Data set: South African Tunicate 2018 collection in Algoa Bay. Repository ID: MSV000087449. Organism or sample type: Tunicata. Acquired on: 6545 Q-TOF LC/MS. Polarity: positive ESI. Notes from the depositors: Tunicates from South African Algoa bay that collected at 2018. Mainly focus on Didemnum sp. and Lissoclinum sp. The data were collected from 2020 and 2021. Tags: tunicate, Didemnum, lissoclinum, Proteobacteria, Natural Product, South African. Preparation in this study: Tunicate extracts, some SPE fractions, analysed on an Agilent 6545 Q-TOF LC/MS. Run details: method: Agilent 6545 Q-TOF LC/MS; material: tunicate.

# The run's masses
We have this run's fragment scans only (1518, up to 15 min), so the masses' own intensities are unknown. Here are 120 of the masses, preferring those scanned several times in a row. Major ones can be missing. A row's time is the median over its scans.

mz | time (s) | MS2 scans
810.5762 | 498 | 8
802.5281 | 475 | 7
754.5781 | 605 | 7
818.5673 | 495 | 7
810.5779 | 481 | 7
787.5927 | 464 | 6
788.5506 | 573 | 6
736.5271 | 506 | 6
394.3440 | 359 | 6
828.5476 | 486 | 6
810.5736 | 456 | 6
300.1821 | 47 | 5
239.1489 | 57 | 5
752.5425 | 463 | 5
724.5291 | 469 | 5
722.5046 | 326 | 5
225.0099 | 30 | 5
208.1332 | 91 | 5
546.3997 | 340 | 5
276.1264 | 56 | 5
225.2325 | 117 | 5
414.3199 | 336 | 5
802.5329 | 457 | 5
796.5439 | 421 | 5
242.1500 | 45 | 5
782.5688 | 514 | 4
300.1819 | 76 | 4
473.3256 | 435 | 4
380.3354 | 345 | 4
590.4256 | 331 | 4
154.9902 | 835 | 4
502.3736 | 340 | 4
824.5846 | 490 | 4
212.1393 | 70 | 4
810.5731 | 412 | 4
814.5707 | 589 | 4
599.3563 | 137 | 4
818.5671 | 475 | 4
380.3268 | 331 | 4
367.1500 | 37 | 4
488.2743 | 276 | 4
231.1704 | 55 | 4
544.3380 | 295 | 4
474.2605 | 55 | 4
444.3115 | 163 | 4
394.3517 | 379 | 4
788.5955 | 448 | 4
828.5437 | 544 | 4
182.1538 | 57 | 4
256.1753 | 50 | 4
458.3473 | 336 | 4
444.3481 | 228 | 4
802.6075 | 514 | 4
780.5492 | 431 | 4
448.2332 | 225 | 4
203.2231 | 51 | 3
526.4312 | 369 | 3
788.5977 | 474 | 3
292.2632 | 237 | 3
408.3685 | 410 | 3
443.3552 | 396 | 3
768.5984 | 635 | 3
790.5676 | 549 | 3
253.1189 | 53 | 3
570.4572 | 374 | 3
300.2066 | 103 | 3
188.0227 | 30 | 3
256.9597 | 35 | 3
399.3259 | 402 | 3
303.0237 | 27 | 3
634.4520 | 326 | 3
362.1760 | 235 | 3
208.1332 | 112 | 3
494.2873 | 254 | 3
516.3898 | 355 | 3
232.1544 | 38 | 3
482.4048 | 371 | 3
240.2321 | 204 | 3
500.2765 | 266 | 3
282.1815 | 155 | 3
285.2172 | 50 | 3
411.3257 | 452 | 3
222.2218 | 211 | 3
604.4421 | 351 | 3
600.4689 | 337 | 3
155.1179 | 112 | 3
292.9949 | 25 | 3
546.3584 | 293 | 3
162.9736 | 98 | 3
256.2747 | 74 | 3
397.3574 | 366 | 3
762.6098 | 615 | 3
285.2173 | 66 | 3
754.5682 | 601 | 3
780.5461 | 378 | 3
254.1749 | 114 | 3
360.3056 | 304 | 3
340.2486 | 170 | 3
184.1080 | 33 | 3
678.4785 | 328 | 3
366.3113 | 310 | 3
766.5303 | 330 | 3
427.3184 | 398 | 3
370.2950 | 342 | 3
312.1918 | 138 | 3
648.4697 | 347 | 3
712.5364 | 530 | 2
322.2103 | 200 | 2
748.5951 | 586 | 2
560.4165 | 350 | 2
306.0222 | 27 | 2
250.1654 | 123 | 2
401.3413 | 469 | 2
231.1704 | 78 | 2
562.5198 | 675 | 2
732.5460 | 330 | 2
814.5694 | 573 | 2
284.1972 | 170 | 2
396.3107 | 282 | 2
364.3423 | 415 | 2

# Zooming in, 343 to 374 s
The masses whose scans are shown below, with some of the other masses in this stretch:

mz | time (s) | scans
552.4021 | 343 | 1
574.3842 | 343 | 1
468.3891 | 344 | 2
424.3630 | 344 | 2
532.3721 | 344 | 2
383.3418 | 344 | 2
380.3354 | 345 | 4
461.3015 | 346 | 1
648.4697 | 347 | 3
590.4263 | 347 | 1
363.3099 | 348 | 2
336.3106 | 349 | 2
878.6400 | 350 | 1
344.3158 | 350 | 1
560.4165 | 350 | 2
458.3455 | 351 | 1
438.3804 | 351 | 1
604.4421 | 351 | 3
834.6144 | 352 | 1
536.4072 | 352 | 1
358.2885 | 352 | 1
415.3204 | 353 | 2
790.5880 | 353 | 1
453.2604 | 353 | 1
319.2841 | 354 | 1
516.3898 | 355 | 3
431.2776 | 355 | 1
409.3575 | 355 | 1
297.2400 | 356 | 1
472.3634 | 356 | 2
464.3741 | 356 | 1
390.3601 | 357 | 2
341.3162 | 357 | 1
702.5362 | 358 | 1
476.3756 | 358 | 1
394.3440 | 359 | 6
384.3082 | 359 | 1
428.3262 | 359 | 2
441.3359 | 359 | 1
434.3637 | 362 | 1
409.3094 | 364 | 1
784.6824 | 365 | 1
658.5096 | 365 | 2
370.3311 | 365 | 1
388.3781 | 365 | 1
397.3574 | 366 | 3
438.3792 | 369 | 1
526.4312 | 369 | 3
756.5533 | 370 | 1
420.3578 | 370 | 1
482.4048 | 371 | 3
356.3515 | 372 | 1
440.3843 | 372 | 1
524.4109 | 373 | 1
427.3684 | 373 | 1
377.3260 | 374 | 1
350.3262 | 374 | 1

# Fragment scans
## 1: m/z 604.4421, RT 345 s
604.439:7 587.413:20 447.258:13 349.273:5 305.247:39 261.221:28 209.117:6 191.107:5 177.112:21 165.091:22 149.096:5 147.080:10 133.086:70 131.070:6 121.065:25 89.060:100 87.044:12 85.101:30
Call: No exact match. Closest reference: Nonoxynol-9, CCCCCCCCCc1ccc(OCCOCCOCCOCCOCCOCCOCCOCCOCCO)cc1 ([M+NH4]+ 634.4525), shifted by -30.0106 (-CH2O). Formula C32H58O9, [M+NH4]+. Treat the relationship as a lead only.
Peak assignments: 604.439 = precursor; 587.413 = C32H59O9+ (loss of NH3); 305.247 = C20H33O2+; 261.221 = C18H29O+; 209.117 = C12H17O3+; 191.107 = C12H15O2+; 165.091 = C10H13O2+; 149.096 = C10H13O+; 147.080 = C10H11O+; 131.070 = C6H11O3+; 121.065 = C8H9O+; 87.044 = C4H7O2+; 85.101 = C6H13+

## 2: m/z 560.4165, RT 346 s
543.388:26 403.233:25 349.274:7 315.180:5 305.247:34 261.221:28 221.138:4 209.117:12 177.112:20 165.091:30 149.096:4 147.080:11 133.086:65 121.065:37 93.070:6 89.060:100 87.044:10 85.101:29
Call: Ion C30H58NO8+, likely [M+NH4]+ of C30H54O8; structure open. Confidence 0.99.
Peak assignments: 543.388 = C30H55O8+ (loss of NH3); 403.233 = C20H35O8+; 315.180 = C16H27O6+; 305.247 = C20H33O2+; 261.221 = C18H29O+; 209.117 = C12H17O3+; 165.091 = C10H13O2+; 149.096 = C10H13O+; 147.080 = C10H11O+; 121.065 = C8H9O+; 93.070 = C7H9+; 87.044 = C4H7O2+; 85.101 = C6H13+

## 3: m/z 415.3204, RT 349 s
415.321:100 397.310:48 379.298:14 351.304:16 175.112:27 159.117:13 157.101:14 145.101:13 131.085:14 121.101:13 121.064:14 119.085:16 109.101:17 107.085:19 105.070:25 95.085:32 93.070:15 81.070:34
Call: Composition C27H43O3+; not identified further. Confidence 1.00. Class: Steroids and steroid derivatives.
Peak assignments: 415.321 = precursor; 397.310 = C27H41O2+ (loss of H2O); 379.298 = C27H39O+ (loss of 2 H2O); 351.304 = C26H39+ (loss of CH2O2 + H2O); 175.112 = C12H15O+; 159.117 = C12H15+; 157.101 = C12H13+; 145.101 = C11H13+; 131.085 = C10H11+; 121.101 = C9H13+; 121.064 = C8H9O+; 119.085 = C9H11+; 109.101 = C8H13+; 107.085 = C8H11+; 105.070 = C8H9+; 95.085 = C7H11+; 93.070 = C7H9+; 81.070 = C6H9+

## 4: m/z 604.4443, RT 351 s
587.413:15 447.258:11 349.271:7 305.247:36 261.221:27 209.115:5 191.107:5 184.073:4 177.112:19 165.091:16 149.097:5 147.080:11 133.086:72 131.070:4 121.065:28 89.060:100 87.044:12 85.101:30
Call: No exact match. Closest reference: Nonoxynol-9, CCCCCCCCCc1ccc(OCCOCCOCCOCCOCCOCCOCCOCCOCCO)cc1 ([M+NH4]+ 634.4525), shifted by -30.0106 (-CH2O). Ion C32H62NO9+, neutral C32H58O9. Treat the relationship as a lead only.
Peak assignments: 587.413 = C32H59O9+ (loss of NH3); 305.247 = C20H33O2+; 261.221 = C18H29O+; 191.107 = C12H15O2+; 165.091 = C10H13O2+; 149.097 = C10H13O+; 147.080 = C10H11O+; 131.070 = C6H11O3+; 121.065 = C8H9O+; 87.044 = C4H7O2+; 85.101 = C6H13+

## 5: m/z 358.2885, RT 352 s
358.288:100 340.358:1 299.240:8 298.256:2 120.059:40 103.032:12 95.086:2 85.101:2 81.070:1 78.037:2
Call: Formula candidates: C19H40N3OS+, score 0.24. Low-mass fragments fit 95.086 C7H11+.

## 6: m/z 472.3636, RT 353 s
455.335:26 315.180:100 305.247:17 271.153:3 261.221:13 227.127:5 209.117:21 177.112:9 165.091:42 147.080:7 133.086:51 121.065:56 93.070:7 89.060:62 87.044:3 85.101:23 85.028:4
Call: Ion C26H50NO6+, likely [M+NH4]+ of C26H46O6; structure open. Confidence 0.99.
Peak assignments: 455.335 = C26H47O6+ (loss of NH3); 315.180 = C16H27O6+; 227.127 = C12H19O4+; 209.117 = C12H17O3+; 165.091 = C10H13O2+; 147.080 = C10H11O+; 121.065 = C8H9O+; 93.070 = C7H9+; 85.101 = C6H13+
Ranked candidates for C26H46O6 [M+NH4]+: CCCCCCCC(C)(C)c1ccc(OCCOCCOCCOCCOCCO)cc1 (in silico), p=0.07; CCCCCCCCCCc1ccc(OCCOCCOCCOCCOCCO)cc1 (in silico), p=0.06; something else, p=0.87

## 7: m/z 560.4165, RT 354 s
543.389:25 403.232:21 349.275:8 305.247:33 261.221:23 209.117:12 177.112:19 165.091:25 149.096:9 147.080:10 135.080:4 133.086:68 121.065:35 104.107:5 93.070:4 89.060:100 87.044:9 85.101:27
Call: Ion C30H58NO8+, likely [M+NH4]+ of C30H54O8; structure open. Confidence 0.99.
Peak assignments: 543.389 = C30H55O8+ (loss of NH3); 403.232 = C20H35O8+; 305.247 = C20H33O2+; 261.221 = C18H29O+; 209.117 = C12H17O3+; 165.091 = C10H13O2+; 149.096 = C10H13O+; 147.080 = C10H11O+; 121.065 = C8H9O+; 87.044 = C4H7O2+; 85.101 = C6H13+

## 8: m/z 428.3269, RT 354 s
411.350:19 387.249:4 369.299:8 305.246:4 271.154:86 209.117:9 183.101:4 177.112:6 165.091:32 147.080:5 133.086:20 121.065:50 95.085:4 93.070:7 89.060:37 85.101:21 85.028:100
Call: Low-mass fragments fit 133.086 C6H13O3+, 121.065 C8H9O+, 93.070 C7H9+, 89.060 C4H9O2+, 85.101 C6H13+, 85.028 C4H5O2+. Commonly read as 133.086 (polyethylene glycol unit), 89.060 (polyethylene glycol unit), though other structures fit.

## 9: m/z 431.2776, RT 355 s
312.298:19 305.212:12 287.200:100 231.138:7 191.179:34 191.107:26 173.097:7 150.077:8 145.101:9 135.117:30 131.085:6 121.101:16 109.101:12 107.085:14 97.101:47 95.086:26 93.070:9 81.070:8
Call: Ion formula probably C26H39O5+. Confidence 0.63.
Peak assignments: 305.212 = C19H29O3+; 287.200 = C19H27O2+; 231.138 = C15H19O2+; 191.179 = C14H23+; 191.107 = C12H15O2+; 173.097 = C12H13O+; 145.101 = C11H13+; 135.117 = C10H15+; 131.085 = C10H11+; 121.101 = C9H13+; 109.101 = C8H13+; 107.085 = C8H11+; 97.101 = C7H13+; 95.086 = C7H11+; 93.070 = C7H9+; 81.070 = C6H9+

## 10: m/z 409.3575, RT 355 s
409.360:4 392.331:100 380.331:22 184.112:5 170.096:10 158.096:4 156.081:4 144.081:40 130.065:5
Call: Tentatively CCCCCCCCC=CCCCCCCCC1NCCc2c1[nH]c1ccccc21 or a related isomer (C28H44N2, [M+H]+). Confidence 0.69. Class: Indoles and derivatives.
Peak assignments: 409.360 = precursor; 392.331 = C28H42N+ (loss of NH3); 380.331 = C27H42N+ (loss of CH3N); 184.112 = C13H14N+; 170.096 = C12H12N+; 156.081 = C11H10N+; 144.081 = C10H10N+; 130.065 = C9H8N+

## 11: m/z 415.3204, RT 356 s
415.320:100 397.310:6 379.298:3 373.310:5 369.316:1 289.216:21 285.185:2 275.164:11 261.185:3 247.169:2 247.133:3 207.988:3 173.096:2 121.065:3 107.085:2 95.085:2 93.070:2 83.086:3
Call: Composition C27H43O3+; not identified further. Confidence 0.99.
Peak assignments: 415.320 = precursor; 397.310 = C27H41O2+ (loss of H2O); 379.298 = C27H39O+ (loss of 2 H2O); 373.310 = C25H41O2+ (loss of C2H2O); 369.316 = C26H41O+ (loss of CH2O2); 289.216 = C19H29O2+; 285.185 = C19H25O2+; 275.164 = C17H23O3+; 261.185 = C17H25O2+; 247.169 = C16H23O2+; 247.133 = C15H19O3+; 173.096 = C12H13O+; 121.065 = C8H9O+; 107.085 = C8H11+; 95.085 = C7H11+; 93.070 = C7H9+; 83.086 = C6H11+

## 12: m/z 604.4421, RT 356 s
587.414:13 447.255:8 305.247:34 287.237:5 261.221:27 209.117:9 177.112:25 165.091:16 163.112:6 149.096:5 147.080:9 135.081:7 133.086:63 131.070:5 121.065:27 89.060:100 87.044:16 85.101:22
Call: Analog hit: Nonoxynol-9 | CCCCCCCCCc1ccc(OCCOCCOCCOCCOCCOCCOCCOCCOCCO)cc1 | [M+NH4]+ | delta -30.0106 | -CH2O. So [M+NH4]+ of C32H58O9. The formula is firmer than the structure.
Peak assignments: 587.414 = C32H59O9+ (loss of NH3); 305.247 = C20H33O2+; 261.221 = C18H29O+; 209.117 = C12H17O3+; 165.091 = C10H13O2+; 163.112 = C11H15O+; 149.096 = C10H13O+; 147.080 = C10H11O+; 135.081 = C9H11O+; 131.070 = C6H11O3+; 121.065 = C8H9O+; 87.044 = C4H7O2+; 85.101 = C6H13+

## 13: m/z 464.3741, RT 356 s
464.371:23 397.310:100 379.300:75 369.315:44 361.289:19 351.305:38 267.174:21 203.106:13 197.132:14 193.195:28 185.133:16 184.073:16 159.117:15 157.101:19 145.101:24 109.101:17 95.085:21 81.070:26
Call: Ion formula probably C28H50NO4+. Confidence 0.83. Class: Steroids and steroid derivatives.
Peak assignments: 464.371 = precursor; 397.310 = C27H41O2+; 379.300 = C27H39O+; 369.315 = C26H41O+; 361.289 = C27H37+; 351.305 = C26H39+; 203.106 = C13H15O2+; 197.132 = C15H17+; 193.195 = C14H25+; 185.133 = C14H17+; 159.117 = C12H15+; 157.101 = C12H13+; 145.101 = C11H13+; 109.101 = C8H13+; 95.085 = C7H11+; 81.070 = C6H9+

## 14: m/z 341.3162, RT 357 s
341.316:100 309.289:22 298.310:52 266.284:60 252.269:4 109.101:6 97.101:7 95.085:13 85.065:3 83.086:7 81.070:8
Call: Ion formula probably C20H41N2O2+. Confidence 0.88.
Peak assignments: 341.316 = precursor; 309.289 = C19H37N2O+ (loss of CH4O); 298.310 = C19H40NO+ (loss of HNCO); 266.284 = C18H36N+ (loss of C2H5NO2); 252.269 = C17H34N+ (loss of C3H7NO2); 109.101 = C8H13+; 97.101 = C7H13+; 95.085 = C7H11+; 85.065 = C5H9O+; 83.086 = C6H11+; 81.070 = C6H9+

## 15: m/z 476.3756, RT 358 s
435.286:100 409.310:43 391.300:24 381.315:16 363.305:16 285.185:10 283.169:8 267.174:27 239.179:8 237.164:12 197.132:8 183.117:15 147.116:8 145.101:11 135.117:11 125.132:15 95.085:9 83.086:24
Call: Low-mass fragments fit 147.116 C11H15+, 145.101 C11H13+, 135.117 C10H15+, 125.132 C9H17+, 95.085 C7H11+, 83.086 C6H11+.

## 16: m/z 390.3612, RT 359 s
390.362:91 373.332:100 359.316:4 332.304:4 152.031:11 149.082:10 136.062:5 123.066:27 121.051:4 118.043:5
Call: Low-mass fragments fit 136.062 C5H6N5+, 123.066 C5H7N4+.

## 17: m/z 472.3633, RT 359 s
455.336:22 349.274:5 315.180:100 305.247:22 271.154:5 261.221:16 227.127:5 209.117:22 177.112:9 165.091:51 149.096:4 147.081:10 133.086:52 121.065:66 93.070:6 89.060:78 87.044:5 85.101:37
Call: Ion C26H50NO6+, likely [M+NH4]+ of C26H46O6; structure open. Confidence 0.99. Class: Benzene and substituted derivatives.
Peak assignments: 455.336 = C26H47O6+ (loss of NH3); 315.180 = C16H27O6+; 271.154 = C14H23O5+; 227.127 = C12H19O4+; 209.117 = C12H17O3+; 165.091 = C10H13O2+; 149.096 = C10H13O+; 147.081 = C10H11O+; 121.065 = C8H9O+; 93.070 = C7H9+; 87.044 = C4H7O2+; 85.101 = C6H13+
Ranked candidates for C26H46O6 [M+NH4]+: CCCCCCCC(C)(C)c1ccc(OCCOCCOCCOCCOCCO)cc1 (in silico), p=0.07; CCCCCCCCCCc1ccc(OCCOCCOCCOCCOCCO)cc1 (in silico), p=0.06; something else, p=0.87

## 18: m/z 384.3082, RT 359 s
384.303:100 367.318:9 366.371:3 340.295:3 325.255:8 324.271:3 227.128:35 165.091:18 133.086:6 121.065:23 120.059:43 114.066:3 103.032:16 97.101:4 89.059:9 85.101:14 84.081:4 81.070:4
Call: Low-mass fragments fit 121.065 C8H9O+, 114.066 C4H8N3O+, 97.101 C7H13+, 89.059 C4H9O2+, 85.101 C6H13+, 84.081 C5H10N+, 81.070 C6H9+. Commonly read as 89.059 (polyethylene glycol unit), though other structures fit.

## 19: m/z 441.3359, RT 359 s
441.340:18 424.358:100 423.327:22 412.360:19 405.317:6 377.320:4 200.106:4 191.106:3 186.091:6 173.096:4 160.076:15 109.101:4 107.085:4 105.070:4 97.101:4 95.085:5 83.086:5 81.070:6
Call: Ion formula probably C29H45O3+. Some main peaks are unassigned, so the spectrum may be mixed.

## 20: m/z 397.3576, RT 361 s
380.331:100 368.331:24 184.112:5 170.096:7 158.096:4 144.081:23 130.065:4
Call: Composition C27H45N2+; not identified further. Confidence 0.99.
Peak assignments: 380.331 = C27H42N+ (loss of NH3); 368.331 = C26H42N+ (loss of CH3N); 184.112 = C13H14N+; 170.096 = C12H12N+; 144.081 = C10H10N+

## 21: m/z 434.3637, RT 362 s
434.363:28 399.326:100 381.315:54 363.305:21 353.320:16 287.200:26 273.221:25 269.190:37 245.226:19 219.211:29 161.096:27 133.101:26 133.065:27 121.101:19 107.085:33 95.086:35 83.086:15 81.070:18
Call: Ion C27H48NO3+, likely [M+NH4]+ of C27H44O3; structure open. Confidence 0.98.
Peak assignments: 434.363 = precursor; 399.326 = C27H43O2+ (loss of H2O + NH3); 381.315 = C27H41O+ (loss of 2 H2O + NH3); 363.305 = C27H39+; 353.320 = C26H41+; 273.221 = C19H29O+; 245.226 = C18H29+; 219.211 = C16H27+; 161.096 = C11H13O+; 133.101 = C10H13+; 133.065 = C9H9O+; 121.101 = C9H13+; 107.085 = C8H11+; 95.086 = C7H11+; 83.086 = C6H11+; 81.070 = C6H9+

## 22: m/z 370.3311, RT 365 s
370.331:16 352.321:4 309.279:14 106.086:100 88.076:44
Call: Lipid FA 18:1 amide of diethanolamine (C22H43NO3, [M+H]+); chains and positions are not fixed. Confidence 1.00.
Peak assignments: 370.331 = precursor; 309.279 = C20H37O2+ (loss of C2H7NO); 106.086 = C4H12NO2+; 88.076 = C4H10NO+

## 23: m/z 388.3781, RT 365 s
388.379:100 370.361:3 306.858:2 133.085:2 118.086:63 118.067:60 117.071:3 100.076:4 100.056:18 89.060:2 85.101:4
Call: Low-mass fragments fit 118.086 C5H12NO2+, 100.076 C5H10NO+, 85.101 C6H13+.

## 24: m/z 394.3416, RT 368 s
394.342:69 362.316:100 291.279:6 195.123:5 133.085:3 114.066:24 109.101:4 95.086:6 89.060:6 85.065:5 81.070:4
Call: Formula candidates: C23H44N3O2+, score 0.14. Losses from the precursor: CH4O to 362.316. Low-mass fragments fit 114.066 C4H8N3O+, 95.086 C7H11+, 89.060 C4H9O2+, 85.065 C5H9O+.

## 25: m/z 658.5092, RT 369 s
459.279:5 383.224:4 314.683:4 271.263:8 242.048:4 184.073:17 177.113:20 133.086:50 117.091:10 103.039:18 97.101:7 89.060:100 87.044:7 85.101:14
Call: Tentatively C13-Alcohol-10-ethoxylate, CCCCCCCCCCCCCOCCOCCOCCOCCOCCOCCOCCOCCOCCOCCO or a related isomer (C33H68O11, [M+NH4]+). Confidence 0.52.
Peak assignments: 459.279 = C20H43O11+; 271.263 = C17H35O2+; 177.113 = C8H17O4+; 133.086 = C6H13O3+; 117.091 = C6H13O2+; 103.039 = C4H7O3+; 97.101 = C7H13+; 89.060 = C4H9O2+; 87.044 = C4H7O2+; 85.101 = C6H13+
Ranked candidates for C33H68O11 [M+NH4]+: C13-Alcohol-10-ethoxylate, CCCCCCCCCCCCCOCCOCCOCCOCCOCCOCCOCCOCCOCCOCCO, p=0.41; CC(C)CCCCCCCCCCOCCOCCOCCOCCOCCOCCOCCOCCOCCOCCO, p=0.05; something else, p=0.54

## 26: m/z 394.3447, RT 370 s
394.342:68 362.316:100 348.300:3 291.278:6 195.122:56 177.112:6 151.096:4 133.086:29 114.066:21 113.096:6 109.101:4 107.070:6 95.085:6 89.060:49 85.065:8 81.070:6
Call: Low-mass fragments fit 114.066 C4H8N3O+, 113.096 C7H13O+, 107.070 C4H11O3+, 95.085 C7H11+, 89.060 C4H9O2+, 85.065 C5H9O+, 81.070 C6H9+. Commonly read as 89.060 (polyethylene glycol unit), though other structures fit.

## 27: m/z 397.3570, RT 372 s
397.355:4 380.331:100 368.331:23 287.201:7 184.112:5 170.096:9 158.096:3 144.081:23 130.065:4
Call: Composition C27H45N2+; not identified further. Confidence 0.99.
Peak assignments: 397.355 = precursor; 380.331 = C27H42N+ (loss of NH3); 368.331 = C26H42N+ (loss of CH3N); 184.112 = C13H14N+; 170.096 = C12H12N+; 144.081 = C10H10N+

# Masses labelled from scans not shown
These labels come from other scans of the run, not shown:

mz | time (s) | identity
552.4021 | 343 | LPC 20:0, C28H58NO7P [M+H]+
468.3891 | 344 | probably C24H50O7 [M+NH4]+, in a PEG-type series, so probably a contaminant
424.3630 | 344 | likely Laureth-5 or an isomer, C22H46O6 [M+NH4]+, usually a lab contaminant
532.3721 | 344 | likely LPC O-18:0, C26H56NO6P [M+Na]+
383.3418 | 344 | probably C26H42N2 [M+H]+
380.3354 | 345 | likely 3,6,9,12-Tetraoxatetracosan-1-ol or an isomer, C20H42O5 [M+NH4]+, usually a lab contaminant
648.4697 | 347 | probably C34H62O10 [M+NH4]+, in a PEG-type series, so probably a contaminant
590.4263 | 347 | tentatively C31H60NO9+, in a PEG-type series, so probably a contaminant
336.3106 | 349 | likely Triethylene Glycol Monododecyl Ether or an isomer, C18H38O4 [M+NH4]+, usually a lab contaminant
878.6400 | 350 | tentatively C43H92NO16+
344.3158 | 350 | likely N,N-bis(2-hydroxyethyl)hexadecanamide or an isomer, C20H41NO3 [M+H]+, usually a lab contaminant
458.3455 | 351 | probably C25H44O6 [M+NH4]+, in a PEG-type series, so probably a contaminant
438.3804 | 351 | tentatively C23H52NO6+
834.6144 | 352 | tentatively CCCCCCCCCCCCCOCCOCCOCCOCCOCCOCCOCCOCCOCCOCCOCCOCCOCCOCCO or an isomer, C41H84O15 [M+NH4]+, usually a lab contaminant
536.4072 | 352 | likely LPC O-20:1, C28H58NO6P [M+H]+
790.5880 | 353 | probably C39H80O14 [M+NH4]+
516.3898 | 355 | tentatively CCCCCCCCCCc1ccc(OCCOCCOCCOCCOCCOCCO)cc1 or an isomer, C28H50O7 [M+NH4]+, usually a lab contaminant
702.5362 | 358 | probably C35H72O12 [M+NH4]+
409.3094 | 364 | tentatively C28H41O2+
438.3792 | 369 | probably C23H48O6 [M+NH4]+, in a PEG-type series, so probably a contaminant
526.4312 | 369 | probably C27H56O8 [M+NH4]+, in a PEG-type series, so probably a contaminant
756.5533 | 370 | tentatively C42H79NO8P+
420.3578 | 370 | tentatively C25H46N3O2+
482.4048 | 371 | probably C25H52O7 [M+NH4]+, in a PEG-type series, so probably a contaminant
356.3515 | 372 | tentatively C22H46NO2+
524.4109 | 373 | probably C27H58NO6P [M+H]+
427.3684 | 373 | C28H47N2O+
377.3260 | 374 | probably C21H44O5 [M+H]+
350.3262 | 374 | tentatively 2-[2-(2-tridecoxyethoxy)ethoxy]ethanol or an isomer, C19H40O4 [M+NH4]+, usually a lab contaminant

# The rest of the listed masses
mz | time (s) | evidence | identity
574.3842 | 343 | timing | probably [M+Na]+ of the molecule that gives 552.4021 (LPC 20:0)
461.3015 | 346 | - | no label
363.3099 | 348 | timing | probably [M+H]+ of the molecule that gives 380.3354 (likely 3,6,9,12-Tetraoxatetracosan-1-ol or an isomer), usually a lab contaminant
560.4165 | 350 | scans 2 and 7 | probably C30H54O8 [M+NH4]+, in a PEG-type series, so probably a contaminant
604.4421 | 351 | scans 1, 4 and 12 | probably C32H58O9 [M+NH4]+, in a PEG-type series, so probably a contaminant
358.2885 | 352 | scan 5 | no label
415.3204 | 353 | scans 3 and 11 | C27H43O3+
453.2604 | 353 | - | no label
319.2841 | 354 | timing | probably [M+H]+ of the molecule that gives 336.3106 (likely Triethylene Glycol Monododecyl Ether or an isomer), usually a lab contaminant
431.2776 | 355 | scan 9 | tentatively C26H39O5+
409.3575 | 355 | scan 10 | tentatively CCCCCCCCC=CCCCCCCCC1NCCc2c1[nH]c1ccccc21 or an isomer, C28H44N2 [M+H]+
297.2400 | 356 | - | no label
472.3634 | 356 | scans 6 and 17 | probably C26H46O6 [M+NH4]+, in a PEG-type series, so probably a contaminant
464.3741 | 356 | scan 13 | tentatively C28H50NO4+
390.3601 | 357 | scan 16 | no label
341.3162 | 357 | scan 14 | tentatively C20H41N2O2+
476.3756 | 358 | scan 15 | no label
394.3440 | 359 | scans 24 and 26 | no label
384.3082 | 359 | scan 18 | no label
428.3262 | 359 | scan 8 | no label
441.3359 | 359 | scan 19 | tentatively C29H45O3+ (the spectrum may be mixed)
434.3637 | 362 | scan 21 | probably C27H44O3 [M+NH4]+
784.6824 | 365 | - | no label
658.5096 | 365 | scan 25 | tentatively C13-Alcohol-10-ethoxylate or an isomer, C33H68O11 [M+NH4]+, usually a lab contaminant
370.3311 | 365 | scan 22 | FA 18:1 amide of diethanolamine, C22H43NO3 [M+H]+, usually a lab contaminant
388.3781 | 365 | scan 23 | no label
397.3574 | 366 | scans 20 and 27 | C27H45N2+
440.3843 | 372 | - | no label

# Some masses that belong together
- At 343 s, 2 masses probably come from one molecule, LPC 20:0 (C28H58NO7P): 552.4021 [M+H]+ and 574.3842 [M+Na]+.
- At 345 s, 2 masses probably come from one molecule, likely 3,6,9,12-Tetraoxatetracosan-1-ol or an isomer (C20H42O5), usually a lab contaminant: 380.3354 [M+NH4]+ and 363.3099 [M+H]+.
- At 349 s, 2 masses probably come from one molecule, likely Triethylene Glycol Monododecyl Ether or an isomer (C18H38O4), usually a lab contaminant: 336.3106 [M+NH4]+ and 319.2841 [M+H]+.